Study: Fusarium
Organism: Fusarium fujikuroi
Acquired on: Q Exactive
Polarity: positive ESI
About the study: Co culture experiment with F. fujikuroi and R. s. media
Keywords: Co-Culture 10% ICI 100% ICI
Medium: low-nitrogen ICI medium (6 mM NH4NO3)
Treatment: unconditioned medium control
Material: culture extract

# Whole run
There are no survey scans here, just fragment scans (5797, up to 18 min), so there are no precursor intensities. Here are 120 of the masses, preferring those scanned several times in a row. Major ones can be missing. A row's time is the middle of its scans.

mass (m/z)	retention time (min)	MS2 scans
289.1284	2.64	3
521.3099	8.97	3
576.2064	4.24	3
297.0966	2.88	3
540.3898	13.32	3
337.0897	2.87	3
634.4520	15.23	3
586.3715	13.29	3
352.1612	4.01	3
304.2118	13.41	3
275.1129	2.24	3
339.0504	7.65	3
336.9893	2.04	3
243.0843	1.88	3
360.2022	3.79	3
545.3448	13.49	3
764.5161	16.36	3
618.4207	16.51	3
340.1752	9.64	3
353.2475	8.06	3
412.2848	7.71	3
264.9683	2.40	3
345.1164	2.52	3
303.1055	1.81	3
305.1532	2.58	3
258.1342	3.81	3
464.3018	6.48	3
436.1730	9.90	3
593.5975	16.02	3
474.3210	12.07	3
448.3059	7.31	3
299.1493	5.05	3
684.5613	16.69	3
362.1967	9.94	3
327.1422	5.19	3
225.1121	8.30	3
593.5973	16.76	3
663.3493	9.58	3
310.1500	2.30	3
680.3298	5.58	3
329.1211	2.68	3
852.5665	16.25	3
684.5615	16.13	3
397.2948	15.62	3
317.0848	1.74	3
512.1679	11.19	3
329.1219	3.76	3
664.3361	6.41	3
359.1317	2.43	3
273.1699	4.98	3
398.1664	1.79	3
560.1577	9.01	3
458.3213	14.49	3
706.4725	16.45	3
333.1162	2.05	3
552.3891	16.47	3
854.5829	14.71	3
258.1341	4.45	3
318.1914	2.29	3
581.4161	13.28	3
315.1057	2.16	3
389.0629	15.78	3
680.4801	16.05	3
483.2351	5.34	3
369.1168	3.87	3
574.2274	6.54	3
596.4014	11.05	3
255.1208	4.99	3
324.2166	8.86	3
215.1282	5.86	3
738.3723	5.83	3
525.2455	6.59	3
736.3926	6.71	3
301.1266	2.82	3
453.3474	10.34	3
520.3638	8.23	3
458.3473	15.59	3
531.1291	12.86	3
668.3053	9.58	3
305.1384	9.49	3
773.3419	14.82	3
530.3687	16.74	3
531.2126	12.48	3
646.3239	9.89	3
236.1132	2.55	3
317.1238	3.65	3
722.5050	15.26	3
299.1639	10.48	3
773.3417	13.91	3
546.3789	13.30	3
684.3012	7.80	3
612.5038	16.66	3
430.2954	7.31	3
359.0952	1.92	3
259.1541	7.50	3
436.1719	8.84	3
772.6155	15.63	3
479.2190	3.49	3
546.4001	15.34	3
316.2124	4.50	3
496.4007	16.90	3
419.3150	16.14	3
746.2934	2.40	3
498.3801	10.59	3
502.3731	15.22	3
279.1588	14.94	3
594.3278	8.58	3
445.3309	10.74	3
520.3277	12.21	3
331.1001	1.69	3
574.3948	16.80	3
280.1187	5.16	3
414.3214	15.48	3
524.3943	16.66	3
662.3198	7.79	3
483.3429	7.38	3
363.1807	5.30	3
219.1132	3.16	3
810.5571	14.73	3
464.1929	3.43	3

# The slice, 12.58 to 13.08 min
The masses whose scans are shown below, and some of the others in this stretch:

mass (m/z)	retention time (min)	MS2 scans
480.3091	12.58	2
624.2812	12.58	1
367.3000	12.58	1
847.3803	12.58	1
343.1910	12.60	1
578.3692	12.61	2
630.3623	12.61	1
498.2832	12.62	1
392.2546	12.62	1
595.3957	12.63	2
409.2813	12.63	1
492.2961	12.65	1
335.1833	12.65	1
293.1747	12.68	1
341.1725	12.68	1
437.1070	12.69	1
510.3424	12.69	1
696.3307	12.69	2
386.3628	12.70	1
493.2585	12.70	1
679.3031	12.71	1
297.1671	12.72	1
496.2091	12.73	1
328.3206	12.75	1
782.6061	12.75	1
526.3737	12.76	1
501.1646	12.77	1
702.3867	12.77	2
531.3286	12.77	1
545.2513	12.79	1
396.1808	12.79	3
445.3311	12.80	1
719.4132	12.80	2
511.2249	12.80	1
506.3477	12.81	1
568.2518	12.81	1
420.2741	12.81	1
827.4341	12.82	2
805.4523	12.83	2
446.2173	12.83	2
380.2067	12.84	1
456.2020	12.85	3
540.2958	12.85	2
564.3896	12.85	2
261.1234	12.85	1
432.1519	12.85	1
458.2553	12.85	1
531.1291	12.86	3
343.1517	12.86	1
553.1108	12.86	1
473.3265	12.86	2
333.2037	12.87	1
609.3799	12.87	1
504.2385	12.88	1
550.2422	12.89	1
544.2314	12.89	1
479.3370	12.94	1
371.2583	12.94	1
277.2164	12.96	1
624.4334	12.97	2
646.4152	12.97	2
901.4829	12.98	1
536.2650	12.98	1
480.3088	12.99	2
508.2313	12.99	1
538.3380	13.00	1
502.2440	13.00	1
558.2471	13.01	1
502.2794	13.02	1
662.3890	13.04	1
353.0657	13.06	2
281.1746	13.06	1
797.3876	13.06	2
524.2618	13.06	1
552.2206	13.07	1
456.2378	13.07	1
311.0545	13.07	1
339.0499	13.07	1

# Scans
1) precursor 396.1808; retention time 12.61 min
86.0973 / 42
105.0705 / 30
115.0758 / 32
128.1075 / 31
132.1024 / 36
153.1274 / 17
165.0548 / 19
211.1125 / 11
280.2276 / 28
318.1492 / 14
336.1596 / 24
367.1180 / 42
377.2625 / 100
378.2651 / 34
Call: Ion formula probably C23H26NO5+. This scan alone may not settle the call.
Assigned peaks: 336.1596: C21H22NO3+ loss of C2H4O2; 318.1492: C21H20NO2+ loss of C2H6O3; 211.1125: C15H15O+; 165.0548: C9H9O3+; 153.1274: C10H17O+; 132.1024: C6H14NO2+; 128.1075: C7H14NO+; 115.0758: C6H11O2+; 105.0705: C8H9+; 86.0973: C5H12N+

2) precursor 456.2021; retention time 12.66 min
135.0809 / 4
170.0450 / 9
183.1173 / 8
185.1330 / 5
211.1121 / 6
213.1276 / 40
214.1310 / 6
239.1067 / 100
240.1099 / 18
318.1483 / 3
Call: Ion formula probably C25H30NO7+.
Assigned peaks: 239.1067: C16H15O2+; 213.1276: C15H17O+; 211.1121: C15H15O+; 185.1330: C14H17+; 183.1173: C14H15+; 170.0450: C7H8NO4+

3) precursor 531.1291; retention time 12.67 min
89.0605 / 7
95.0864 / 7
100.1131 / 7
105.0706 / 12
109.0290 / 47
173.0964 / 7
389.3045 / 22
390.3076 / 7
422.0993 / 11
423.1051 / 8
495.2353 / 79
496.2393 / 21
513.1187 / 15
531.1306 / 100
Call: Mass differences fit H2O to 513.1187. Fragments with one fitting formula: 109.0290 C6H5O2+, 105.0706 C8H9+, 100.1131 C6H14N+, 95.0864 C7H11+, 89.0605 C4H9O2+.

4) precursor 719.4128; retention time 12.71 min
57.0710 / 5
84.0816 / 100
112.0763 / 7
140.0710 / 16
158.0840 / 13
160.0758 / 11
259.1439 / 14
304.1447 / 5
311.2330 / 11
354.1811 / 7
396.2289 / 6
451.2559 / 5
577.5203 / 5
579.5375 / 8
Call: Ion formula probably C39H55N6O7+.
Assigned peaks: 451.2559: C22H35N4O6+; 396.2289: C23H30N3O3+; 311.2330: C17H31N2O3+; 304.1447: C19H18N3O+; 160.0758: C10H10NO+; 158.0840: C10H10N2+•; 140.0710: C7H10NO2+; 112.0763: C6H10NO+; 84.0816: C5H10N+; 57.0710: C4H9+

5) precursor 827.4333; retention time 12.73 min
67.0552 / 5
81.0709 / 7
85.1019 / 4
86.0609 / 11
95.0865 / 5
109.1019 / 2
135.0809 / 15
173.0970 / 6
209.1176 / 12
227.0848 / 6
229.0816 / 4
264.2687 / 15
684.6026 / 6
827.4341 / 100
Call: Fragments with one fitting formula: 109.1019 C8H13+, 95.0865 C7H11+, 86.0609 C4H8NO+, 85.1019 C6H13+, 81.0709 C6H9+, 67.0552 C5H7+.

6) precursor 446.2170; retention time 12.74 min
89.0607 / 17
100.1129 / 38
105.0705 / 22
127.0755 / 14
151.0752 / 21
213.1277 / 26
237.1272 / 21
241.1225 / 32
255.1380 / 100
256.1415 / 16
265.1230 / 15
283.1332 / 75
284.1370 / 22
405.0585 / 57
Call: Likely formula C24H31NO7 ([M+H]+, ion C24H32NO7+).
Assigned peaks: 283.1332: C18H19O3+; 265.1230: C18H17O2+; 255.1380: C17H19O2+; 241.1225: C16H17O2+; 237.1272: C17H17O+; 213.1277: C15H17O+; 151.0752: C9H11O2+; 127.0755: C7H11O2+; 105.0705: C8H9+; 100.1129: C6H14N+

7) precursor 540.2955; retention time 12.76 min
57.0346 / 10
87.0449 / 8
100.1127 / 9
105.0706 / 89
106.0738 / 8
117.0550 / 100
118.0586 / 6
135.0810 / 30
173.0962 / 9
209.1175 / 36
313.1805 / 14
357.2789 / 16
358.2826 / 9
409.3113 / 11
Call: Ion formula probably C31H42NO7+.
Assigned peaks: 409.3113: C28H41O2+; 357.2789: C24H37O2+; 313.1805: C20H25O3+; 209.1175: C12H17O3+; 173.0962: C12H13O+; 135.0810: C9H11O+; 117.0550: C5H9O3+; 105.0706: C8H9+; 87.0449: C4H7O2+; 57.0346: C3H5O+

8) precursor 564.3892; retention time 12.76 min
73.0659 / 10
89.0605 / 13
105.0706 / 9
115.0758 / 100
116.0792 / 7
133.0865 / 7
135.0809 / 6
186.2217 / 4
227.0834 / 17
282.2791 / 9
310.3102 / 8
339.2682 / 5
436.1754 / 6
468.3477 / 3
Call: Candidate ion formulas, none certain: C32H54NO7+, score 0.69. Assuming C32H54NO7+: assigned product ions: 339.2682 C24H35O+, 310.3102 C20H40NO+, 282.2791 C18H36NO+, 186.2217 C12H28N+, 135.0809 C9H11O+, 115.0758 C6H11O2+, 105.0706 C8H9+, 73.0659 C4H9O+.

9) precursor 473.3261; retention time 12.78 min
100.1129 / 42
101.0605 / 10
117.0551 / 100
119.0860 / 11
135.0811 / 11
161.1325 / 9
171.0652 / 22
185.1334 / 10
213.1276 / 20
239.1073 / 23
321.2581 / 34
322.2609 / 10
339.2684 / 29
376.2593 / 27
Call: Fragments with one fitting formula: 161.1325 C12H17+, 135.0811 C9H11O+, 119.0860 C9H11+, 117.0551 C5H9O3+, 101.0605 C5H9O2+, 100.1129 C6H14N+.

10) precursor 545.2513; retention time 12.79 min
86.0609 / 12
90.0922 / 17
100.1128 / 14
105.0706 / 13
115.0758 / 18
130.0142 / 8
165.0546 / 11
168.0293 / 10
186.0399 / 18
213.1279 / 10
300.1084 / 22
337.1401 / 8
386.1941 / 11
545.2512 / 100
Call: Fragments with one fitting formula: 105.0706 C8H9+, 100.1128 C6H14N+, 90.0922 C4H12NO+, 86.0609 C4H8NO+.

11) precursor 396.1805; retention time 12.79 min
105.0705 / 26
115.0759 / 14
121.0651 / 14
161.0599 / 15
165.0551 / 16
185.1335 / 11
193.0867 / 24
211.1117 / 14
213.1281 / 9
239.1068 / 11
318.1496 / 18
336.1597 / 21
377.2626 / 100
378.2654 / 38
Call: Ion formula probably C23H26NO5+.
Assigned peaks: 336.1597: C21H22NO3+ loss of C2H4O2; 318.1496: C21H20NO2+ loss of C2H6O3; 239.1068: C16H15O2+; 213.1281: C15H17O+; 211.1117: C15H15O+; 193.0867: C11H13O3+; 185.1335: C14H17+; 165.0551: C9H9O3+; 161.0599: C10H9O2+; 121.0651: C8H9O+; 115.0759: C6H11O2+; 105.0705: C8H9+

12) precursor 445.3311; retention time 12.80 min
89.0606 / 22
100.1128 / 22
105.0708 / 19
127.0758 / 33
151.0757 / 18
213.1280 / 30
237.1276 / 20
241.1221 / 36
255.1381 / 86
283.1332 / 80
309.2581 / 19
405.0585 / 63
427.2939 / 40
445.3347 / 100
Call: Fragments with one fitting formula: 105.0708 C8H9+, 100.1128 C6H14N+, 89.0606 C4H9O2+. Possible markers: 89.0606 (polyethylene glycol unit).

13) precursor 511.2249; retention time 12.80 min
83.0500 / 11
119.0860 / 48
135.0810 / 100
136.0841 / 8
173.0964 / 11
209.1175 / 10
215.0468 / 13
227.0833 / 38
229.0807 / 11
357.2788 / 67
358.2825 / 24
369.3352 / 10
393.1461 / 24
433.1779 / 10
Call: Likely formula C30H35ClO5 ([M+H]+, ion C30H36ClO5+). This scan alone may not settle the call.
Assigned peaks: 433.1779: C24H30ClO5+ loss of C6H6; 393.1461: C21H26ClO5+; 227.0833: C12H16ClO2+; 215.0468: C10H12ClO3+; 209.1175: C12H17O3+; 173.0964: C12H13O+; 135.0810: C9H11O+; 119.0860: C9H11+; 83.0500: C5H7O+

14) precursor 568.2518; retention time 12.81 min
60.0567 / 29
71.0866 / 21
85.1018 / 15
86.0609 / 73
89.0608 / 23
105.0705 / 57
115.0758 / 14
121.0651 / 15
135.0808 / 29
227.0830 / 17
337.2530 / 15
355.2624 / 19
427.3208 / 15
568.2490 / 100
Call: Fragments with one fitting formula: 105.0705 C8H9+, 89.0608 C4H9O2+, 86.0609 C4H8NO+, 85.1018 C6H13+, 71.0866 C5H11+. Possible markers: 89.0608 (polyethylene glycol unit). Candidate ion formulas, none certain: C29H39NNaO9+, score 0.10.

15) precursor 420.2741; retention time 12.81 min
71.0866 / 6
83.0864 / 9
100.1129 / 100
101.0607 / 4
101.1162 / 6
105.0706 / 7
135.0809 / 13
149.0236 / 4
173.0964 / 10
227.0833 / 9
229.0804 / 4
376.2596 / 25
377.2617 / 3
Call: Ion formula probably C24H38NO5+.
Assigned peaks: 173.0964: C12H13O+; 135.0809: C9H11O+; 105.0706: C8H9+; 101.0607: C5H9O2+; 100.1129: C6H14N+; 83.0864: C6H11+; 71.0866: C5H11+

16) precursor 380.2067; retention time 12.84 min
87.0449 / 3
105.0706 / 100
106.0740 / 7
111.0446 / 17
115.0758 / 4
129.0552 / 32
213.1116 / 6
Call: Likely formula C20H26O6 ([M+NH4]+, ion C20H30NO6+).
Assigned peaks: 213.1116: C11H17O4+; 129.0552: C6H9O3+; 115.0758: C6H11O2+; 111.0446: C6H7O2+; 105.0706: C8H9+

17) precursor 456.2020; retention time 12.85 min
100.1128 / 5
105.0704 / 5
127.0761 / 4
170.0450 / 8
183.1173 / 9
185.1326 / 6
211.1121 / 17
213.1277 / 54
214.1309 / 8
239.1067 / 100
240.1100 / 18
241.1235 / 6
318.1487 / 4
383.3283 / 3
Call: Ion formula probably C25H30NO7+.
Assigned peaks: 318.1487: C21H20NO2+; 241.1235: C16H17O2+; 239.1067: C16H15O2+; 213.1277: C15H17O+; 211.1121: C15H15O+; 185.1326: C14H17+; 183.1173: C14H15+; 170.0450: C7H8NO4+; 127.0761: C7H11O2+; 105.0704: C8H9+; 100.1128: C6H14N+

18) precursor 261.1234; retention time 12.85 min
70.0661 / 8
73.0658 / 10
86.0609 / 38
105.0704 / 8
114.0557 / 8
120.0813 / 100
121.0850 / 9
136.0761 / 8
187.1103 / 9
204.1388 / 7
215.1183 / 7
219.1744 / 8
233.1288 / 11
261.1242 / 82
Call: Ion formula probably C14H17N2O3+.
Assigned peaks: 261.1242: C14H17N2O3+ (precursor); 233.1288: C13H17N2O2+ loss of CO; 215.1183: C13H15N2O+ loss of CH2O2; 136.0761: C8H10NO+; 120.0813: C8H10N+; 114.0557: C5H8NO2+; 105.0704: C8H9+; 86.0609: C4H8NO+; 73.0658: C4H9O+; 70.0661: C4H8N+

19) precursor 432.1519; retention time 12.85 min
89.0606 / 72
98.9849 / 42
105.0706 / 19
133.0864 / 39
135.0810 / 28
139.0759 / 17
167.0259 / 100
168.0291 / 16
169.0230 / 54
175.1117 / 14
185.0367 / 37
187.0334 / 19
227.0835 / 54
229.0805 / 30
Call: Fragments with one fitting formula: 105.0706 C8H9+, 89.0606 C4H9O2+. Possible markers: 89.0606 (polyethylene glycol unit).

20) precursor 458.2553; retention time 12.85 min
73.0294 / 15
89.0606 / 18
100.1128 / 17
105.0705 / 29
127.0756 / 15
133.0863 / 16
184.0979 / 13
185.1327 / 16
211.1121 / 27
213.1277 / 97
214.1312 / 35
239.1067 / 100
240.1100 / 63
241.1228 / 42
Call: Ion formula probably C26H36NO6+.
Assigned peaks: 241.1228: C16H17O2+; 239.1067: C16H15O2+; 213.1277: C15H17O+; 211.1121: C15H15O+; 185.1327: C14H17+; 184.0979: C9H14NO3+; 127.0756: C7H11O2+; 105.0705: C8H9+; 100.1128: C6H14N+; 73.0294: C3H5O2+

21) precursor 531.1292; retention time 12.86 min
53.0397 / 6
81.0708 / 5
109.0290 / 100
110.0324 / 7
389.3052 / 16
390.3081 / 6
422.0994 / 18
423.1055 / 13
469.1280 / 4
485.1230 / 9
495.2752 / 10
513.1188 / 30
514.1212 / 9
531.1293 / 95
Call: Mass differences fit H2O to 513.1188. Fragments with one fitting formula: 109.0290 C6H5O2+, 53.0397 C4H5+.

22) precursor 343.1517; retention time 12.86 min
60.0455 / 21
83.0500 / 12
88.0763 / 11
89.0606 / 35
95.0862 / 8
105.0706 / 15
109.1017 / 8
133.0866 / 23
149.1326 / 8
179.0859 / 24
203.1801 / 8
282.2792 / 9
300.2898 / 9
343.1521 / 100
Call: Ion formula probably C18H24NaO5+.
Assigned peaks: 343.1521: C18H24NaO5+ (precursor); 203.1801: C15H23+; 179.0859: C14H11+; 149.1326: C11H17+; 109.1017: C8H13+; 105.0706: C8H9+; 95.0862: C7H11+; 83.0500: C5H7O+

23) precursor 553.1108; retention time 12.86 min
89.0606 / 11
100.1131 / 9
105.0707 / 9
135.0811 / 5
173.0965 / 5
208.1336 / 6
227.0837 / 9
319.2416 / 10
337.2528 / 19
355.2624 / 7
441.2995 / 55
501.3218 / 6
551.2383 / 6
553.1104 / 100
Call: Fragments with one fitting formula: 135.0811 C9H11O+, 105.0707 C8H9+, 100.1131 C6H14N+, 89.0606 C4H9O2+. Possible markers: 89.0606 (polyethylene glycol unit).

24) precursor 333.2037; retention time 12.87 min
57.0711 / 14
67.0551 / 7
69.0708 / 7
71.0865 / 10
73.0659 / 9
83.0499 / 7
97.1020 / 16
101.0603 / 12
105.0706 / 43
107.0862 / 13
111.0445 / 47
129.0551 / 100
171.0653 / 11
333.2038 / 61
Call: Fragments with one fitting formula: 107.0862 C8H11+, 105.0706 C8H9+, 101.0603 C5H9O2+, 97.1020 C7H13+, 83.0499 C5H7O+, 73.0659 C4H9O+, 71.0865 C5H11+, 69.0708 C5H9+, 67.0551 C5H7+. Candidate ion formulas, none certain: C18H30NaO4+, score 0.43.

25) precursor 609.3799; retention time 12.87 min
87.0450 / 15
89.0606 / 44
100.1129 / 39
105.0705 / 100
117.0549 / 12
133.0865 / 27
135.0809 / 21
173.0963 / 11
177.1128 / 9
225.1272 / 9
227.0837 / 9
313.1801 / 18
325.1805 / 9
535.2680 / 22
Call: Fragments with one fitting formula: 117.0549 C5H9O3+, 105.0705 C8H9+, 100.1129 C6H14N+, 89.0606 C4H9O2+, 87.0450 C4H7O2+. Possible markers: 89.0606 (polyethylene glycol unit).

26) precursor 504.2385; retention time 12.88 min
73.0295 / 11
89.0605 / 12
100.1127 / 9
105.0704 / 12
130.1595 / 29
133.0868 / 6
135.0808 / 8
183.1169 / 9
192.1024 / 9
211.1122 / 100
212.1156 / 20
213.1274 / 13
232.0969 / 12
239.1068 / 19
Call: Fragments with one fitting formula: 133.0868 C6H13O3+, 130.1595 C8H20N+, 105.0704 C8H9+, 100.1127 C6H14N+, 89.0605 C4H9O2+, 73.0295 C3H5O2+. Candidate ion formulas, none certain: C18H38N3O13+, score 0.11.

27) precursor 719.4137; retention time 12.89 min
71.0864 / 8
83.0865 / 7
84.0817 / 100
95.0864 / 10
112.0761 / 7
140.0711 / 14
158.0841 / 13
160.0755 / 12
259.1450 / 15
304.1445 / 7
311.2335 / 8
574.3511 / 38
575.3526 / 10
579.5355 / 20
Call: Ion formula probably C39H55N6O7+.
Assigned peaks: 311.2335: C17H31N2O3+; 304.1445: C19H18N3O+; 259.1450: C15H19N2O2+; 160.0755: C10H10NO+; 158.0841: C10H10N2+•; 140.0711: C7H10NO2+; 112.0761: C6H10NO+; 95.0864: C7H11+; 84.0817: C5H10N+; 83.0865: C6H11+; 71.0864: C5H11+

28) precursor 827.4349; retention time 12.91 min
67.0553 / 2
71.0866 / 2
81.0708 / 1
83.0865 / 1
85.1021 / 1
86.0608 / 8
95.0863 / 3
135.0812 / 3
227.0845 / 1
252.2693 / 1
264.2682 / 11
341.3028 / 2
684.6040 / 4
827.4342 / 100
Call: Fragments with one fitting formula: 135.0812 C9H11O+, 95.0863 C7H11+, 86.0608 C4H8NO+, 85.1021 C6H13+, 83.0865 C6H11+, 81.0708 C6H9+, 71.0866 C5H11+, 67.0553 C5H7+.

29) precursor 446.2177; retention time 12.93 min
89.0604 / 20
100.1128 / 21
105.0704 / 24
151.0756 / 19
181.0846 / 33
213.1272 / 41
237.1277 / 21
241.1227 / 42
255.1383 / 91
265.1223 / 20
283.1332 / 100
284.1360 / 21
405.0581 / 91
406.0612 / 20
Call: Likely formula C24H31NO7 ([M+H]+, ion C24H32NO7+).
Assigned peaks: 283.1332: C18H19O3+; 265.1223: C18H17O2+; 255.1383: C17H19O2+; 241.1227: C16H17O2+; 237.1277: C17H17O+; 213.1272: C15H17O+; 151.0756: C9H11O2+; 105.0704: C8H9+; 100.1128: C6H14N+

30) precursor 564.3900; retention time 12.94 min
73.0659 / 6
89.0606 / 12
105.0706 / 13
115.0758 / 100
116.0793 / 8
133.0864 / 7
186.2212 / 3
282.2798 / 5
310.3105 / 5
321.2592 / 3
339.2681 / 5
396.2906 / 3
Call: Candidate ion formulas, none certain: C32H54NO7+, score 0.58. Assuming C32H54NO7+: peaks explained: 339.2681 C24H35O+, 310.3105 C20H40NO+, 282.2798 C18H36NO+, 115.0758 C6H11O2+, 105.0706 C8H9+, 73.0659 C4H9O+.

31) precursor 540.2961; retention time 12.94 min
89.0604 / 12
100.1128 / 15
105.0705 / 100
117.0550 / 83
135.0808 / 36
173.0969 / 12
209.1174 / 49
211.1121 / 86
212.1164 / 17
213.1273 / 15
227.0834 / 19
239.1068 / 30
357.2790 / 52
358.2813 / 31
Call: Ion formula probably C31H42NO7+.
Assigned peaks: 357.2790: C24H37O2+; 239.1068: C16H15O2+; 213.1273: C15H17O+; 211.1121: C15H15O+; 209.1174: C12H17O3+; 173.0969: C12H13O+; 135.0808: C9H11O+; 117.0550: C5H9O3+; 105.0705: C8H9+

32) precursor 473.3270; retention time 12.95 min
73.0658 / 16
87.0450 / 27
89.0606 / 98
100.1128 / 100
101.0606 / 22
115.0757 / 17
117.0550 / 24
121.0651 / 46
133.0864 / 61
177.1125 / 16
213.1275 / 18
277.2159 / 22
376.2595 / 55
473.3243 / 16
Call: Fragments with one fitting formula: 117.0550 C5H9O3+, 101.0606 C5H9O2+, 100.1128 C6H14N+, 89.0606 C4H9O2+, 87.0450 C4H7O2+, 73.0658 C4H9O+. Possible markers: 89.0606 (polyethylene glycol unit).

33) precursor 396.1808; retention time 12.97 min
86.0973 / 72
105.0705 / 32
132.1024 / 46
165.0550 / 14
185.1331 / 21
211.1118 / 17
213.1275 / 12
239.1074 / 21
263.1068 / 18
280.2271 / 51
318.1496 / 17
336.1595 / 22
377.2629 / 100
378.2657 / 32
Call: Ion formula probably C23H26NO5+. This scan alone may not settle the call.
Assigned peaks: 336.1595: C21H22NO3+ loss of C2H4O2; 318.1496: C21H20NO2+ loss of C2H6O3; 263.1068: C18H15O2+; 239.1074: C16H15O2+; 213.1275: C15H17O+; 211.1118: C15H15O+; 185.1331: C14H17+; 165.0550: C9H9O3+; 132.1024: C6H14NO2+; 105.0705: C8H9+; 86.0973: C5H12N+

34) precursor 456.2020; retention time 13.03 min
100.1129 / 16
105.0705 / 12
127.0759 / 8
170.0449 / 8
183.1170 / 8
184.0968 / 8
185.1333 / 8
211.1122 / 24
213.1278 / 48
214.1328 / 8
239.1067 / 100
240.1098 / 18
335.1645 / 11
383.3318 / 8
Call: Ion formula probably C25H30NO7+.
Assigned peaks: 335.1645: C22H23O3+; 239.1067: C16H15O2+; 213.1278: C15H17O+; 211.1122: C15H15O+; 185.1333: C14H17+; 184.0968: C9H14NO3+; 183.1170: C14H15+; 170.0449: C7H8NO4+; 127.0759: C7H11O2+; 105.0705: C8H9+; 100.1129: C6H14N+

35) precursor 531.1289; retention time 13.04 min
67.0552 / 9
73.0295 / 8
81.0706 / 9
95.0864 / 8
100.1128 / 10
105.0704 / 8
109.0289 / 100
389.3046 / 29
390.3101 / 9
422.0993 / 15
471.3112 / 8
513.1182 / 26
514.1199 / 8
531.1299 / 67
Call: Mass differences fit H2O to 513.1182. Fragments with one fitting formula: 109.0289 C6H5O2+, 105.0704 C8H9+, 100.1128 C6H14N+, 95.0864 C7H11+, 81.0706 C6H9+, 73.0295 C3H5O2+, 67.0552 C5H7+.

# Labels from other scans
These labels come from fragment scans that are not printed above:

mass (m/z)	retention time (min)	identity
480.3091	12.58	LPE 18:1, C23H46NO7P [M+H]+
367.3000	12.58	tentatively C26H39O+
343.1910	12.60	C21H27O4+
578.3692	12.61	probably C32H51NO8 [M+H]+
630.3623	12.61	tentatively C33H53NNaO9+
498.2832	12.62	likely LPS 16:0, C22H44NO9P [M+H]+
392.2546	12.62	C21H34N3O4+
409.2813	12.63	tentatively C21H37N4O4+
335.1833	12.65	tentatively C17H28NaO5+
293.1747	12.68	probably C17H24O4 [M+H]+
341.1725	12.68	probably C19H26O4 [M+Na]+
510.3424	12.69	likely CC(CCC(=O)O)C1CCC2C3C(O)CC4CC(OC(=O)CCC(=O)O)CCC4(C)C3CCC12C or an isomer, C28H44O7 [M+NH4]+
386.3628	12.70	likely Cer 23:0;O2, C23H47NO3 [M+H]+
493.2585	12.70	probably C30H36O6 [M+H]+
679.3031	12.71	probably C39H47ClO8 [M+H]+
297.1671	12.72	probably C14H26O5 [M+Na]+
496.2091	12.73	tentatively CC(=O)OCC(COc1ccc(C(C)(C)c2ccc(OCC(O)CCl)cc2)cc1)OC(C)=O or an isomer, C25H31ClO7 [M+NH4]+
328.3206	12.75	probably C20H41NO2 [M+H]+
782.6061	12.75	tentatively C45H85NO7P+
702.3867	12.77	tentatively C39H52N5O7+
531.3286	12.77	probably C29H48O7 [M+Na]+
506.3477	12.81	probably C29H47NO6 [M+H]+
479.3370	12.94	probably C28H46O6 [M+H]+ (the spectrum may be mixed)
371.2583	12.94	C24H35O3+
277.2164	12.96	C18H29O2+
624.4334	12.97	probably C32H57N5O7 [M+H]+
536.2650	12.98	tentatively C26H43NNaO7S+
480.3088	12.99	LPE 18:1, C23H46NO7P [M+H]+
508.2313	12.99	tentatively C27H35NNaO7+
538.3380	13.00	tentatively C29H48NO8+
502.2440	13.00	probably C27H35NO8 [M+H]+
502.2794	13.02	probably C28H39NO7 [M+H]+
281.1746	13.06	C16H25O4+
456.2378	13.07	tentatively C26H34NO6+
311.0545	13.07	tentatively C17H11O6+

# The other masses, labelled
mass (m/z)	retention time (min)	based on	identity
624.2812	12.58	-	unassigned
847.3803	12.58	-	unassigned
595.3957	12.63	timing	probably [M+NH4]+ of the molecule that gives 578.3692 (C32H51NO8)
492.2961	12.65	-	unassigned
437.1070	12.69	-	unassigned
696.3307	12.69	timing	probably [M+NH4]+ of the molecule that gives 679.3031 (C39H47ClO8)
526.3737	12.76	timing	probably [M+NH4]+ of the molecule that gives 531.3286 (C29H48O7)
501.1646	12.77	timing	probably [M+Na]+ of the molecule that gives 496.2091 (C25H31ClO7)
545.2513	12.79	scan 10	unassigned
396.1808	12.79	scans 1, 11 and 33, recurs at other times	tentatively C23H26NO5+ (perhaps background, or a peak's tail)
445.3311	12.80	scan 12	unassigned
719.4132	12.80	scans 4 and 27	tentatively C39H55N6O7+
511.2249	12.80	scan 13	probably C30H35ClO5 [M+H]+
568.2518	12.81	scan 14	unassigned
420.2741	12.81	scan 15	tentatively C24H38NO5+
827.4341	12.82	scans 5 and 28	unassigned
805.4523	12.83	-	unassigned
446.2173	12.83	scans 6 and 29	probably C24H31NO7 [M+H]+
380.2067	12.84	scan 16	probably C20H26O6 [M+NH4]+
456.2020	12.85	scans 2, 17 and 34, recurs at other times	tentatively C25H30NO7+ (perhaps background, or a peak's tail)
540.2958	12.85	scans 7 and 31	tentatively C31H42NO7+
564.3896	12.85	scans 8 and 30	unassigned
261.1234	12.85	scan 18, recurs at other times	tentatively C14H17N2O3+ (perhaps background, or a peak's tail)
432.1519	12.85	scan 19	unassigned
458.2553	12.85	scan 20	tentatively C26H36NO6+
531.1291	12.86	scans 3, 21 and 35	unassigned
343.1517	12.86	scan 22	tentatively C18H24NaO5+
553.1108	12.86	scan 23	unassigned
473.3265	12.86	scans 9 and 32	unassigned
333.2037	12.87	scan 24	unassigned
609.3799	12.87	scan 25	unassigned
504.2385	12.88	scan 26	unassigned
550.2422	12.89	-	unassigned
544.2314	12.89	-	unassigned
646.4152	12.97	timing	probably [M+Na]+ of the molecule that gives 624.4334 (C32H57N5O7)
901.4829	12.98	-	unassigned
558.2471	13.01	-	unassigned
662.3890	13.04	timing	probably [M+K]+ of the molecule that gives 624.4334 (C32H57N5O7)
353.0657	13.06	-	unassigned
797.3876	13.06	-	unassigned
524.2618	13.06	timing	probably [M+Na]+ of the molecule that gives 502.2794 (C28H39NO7)
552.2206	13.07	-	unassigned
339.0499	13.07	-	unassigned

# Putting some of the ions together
- At 12.61 min, 2 masses probably come from one molecule, C32H51NO8: 578.3692 [M+H]+ and 595.3957 [M+NH4]+.
- At 12.71 min, 2 masses probably come from one molecule, C39H47ClO8: 679.3031 [M+H]+ and 696.3307 [M+NH4]+.
- At 12.73 min, 2 masses probably come from one molecule, tentatively CC(=O)OCC(COc1ccc(C(C)(C)c2ccc(OCC(O)CCl)cc2)cc1)OC(C)=O or an isomer (C25H31ClO7): 496.2091 [M+NH4]+ and 501.1646 [M+Na]+.
- At 12.77 min, 2 masses probably come from one molecule, C29H48O7: 531.3286 [M+Na]+ and 526.3737 [M+NH4]+.
- At 12.97 min, 3 masses probably come from one molecule, C32H57N5O7: 624.4334 [M+H]+, 646.4152 [M+Na]+ and 662.3890 [M+K]+.
- At 13.02 min, 2 masses probably come from one molecule, C28H39NO7: 502.2794 [M+H]+ and 524.2618 [M+Na]+.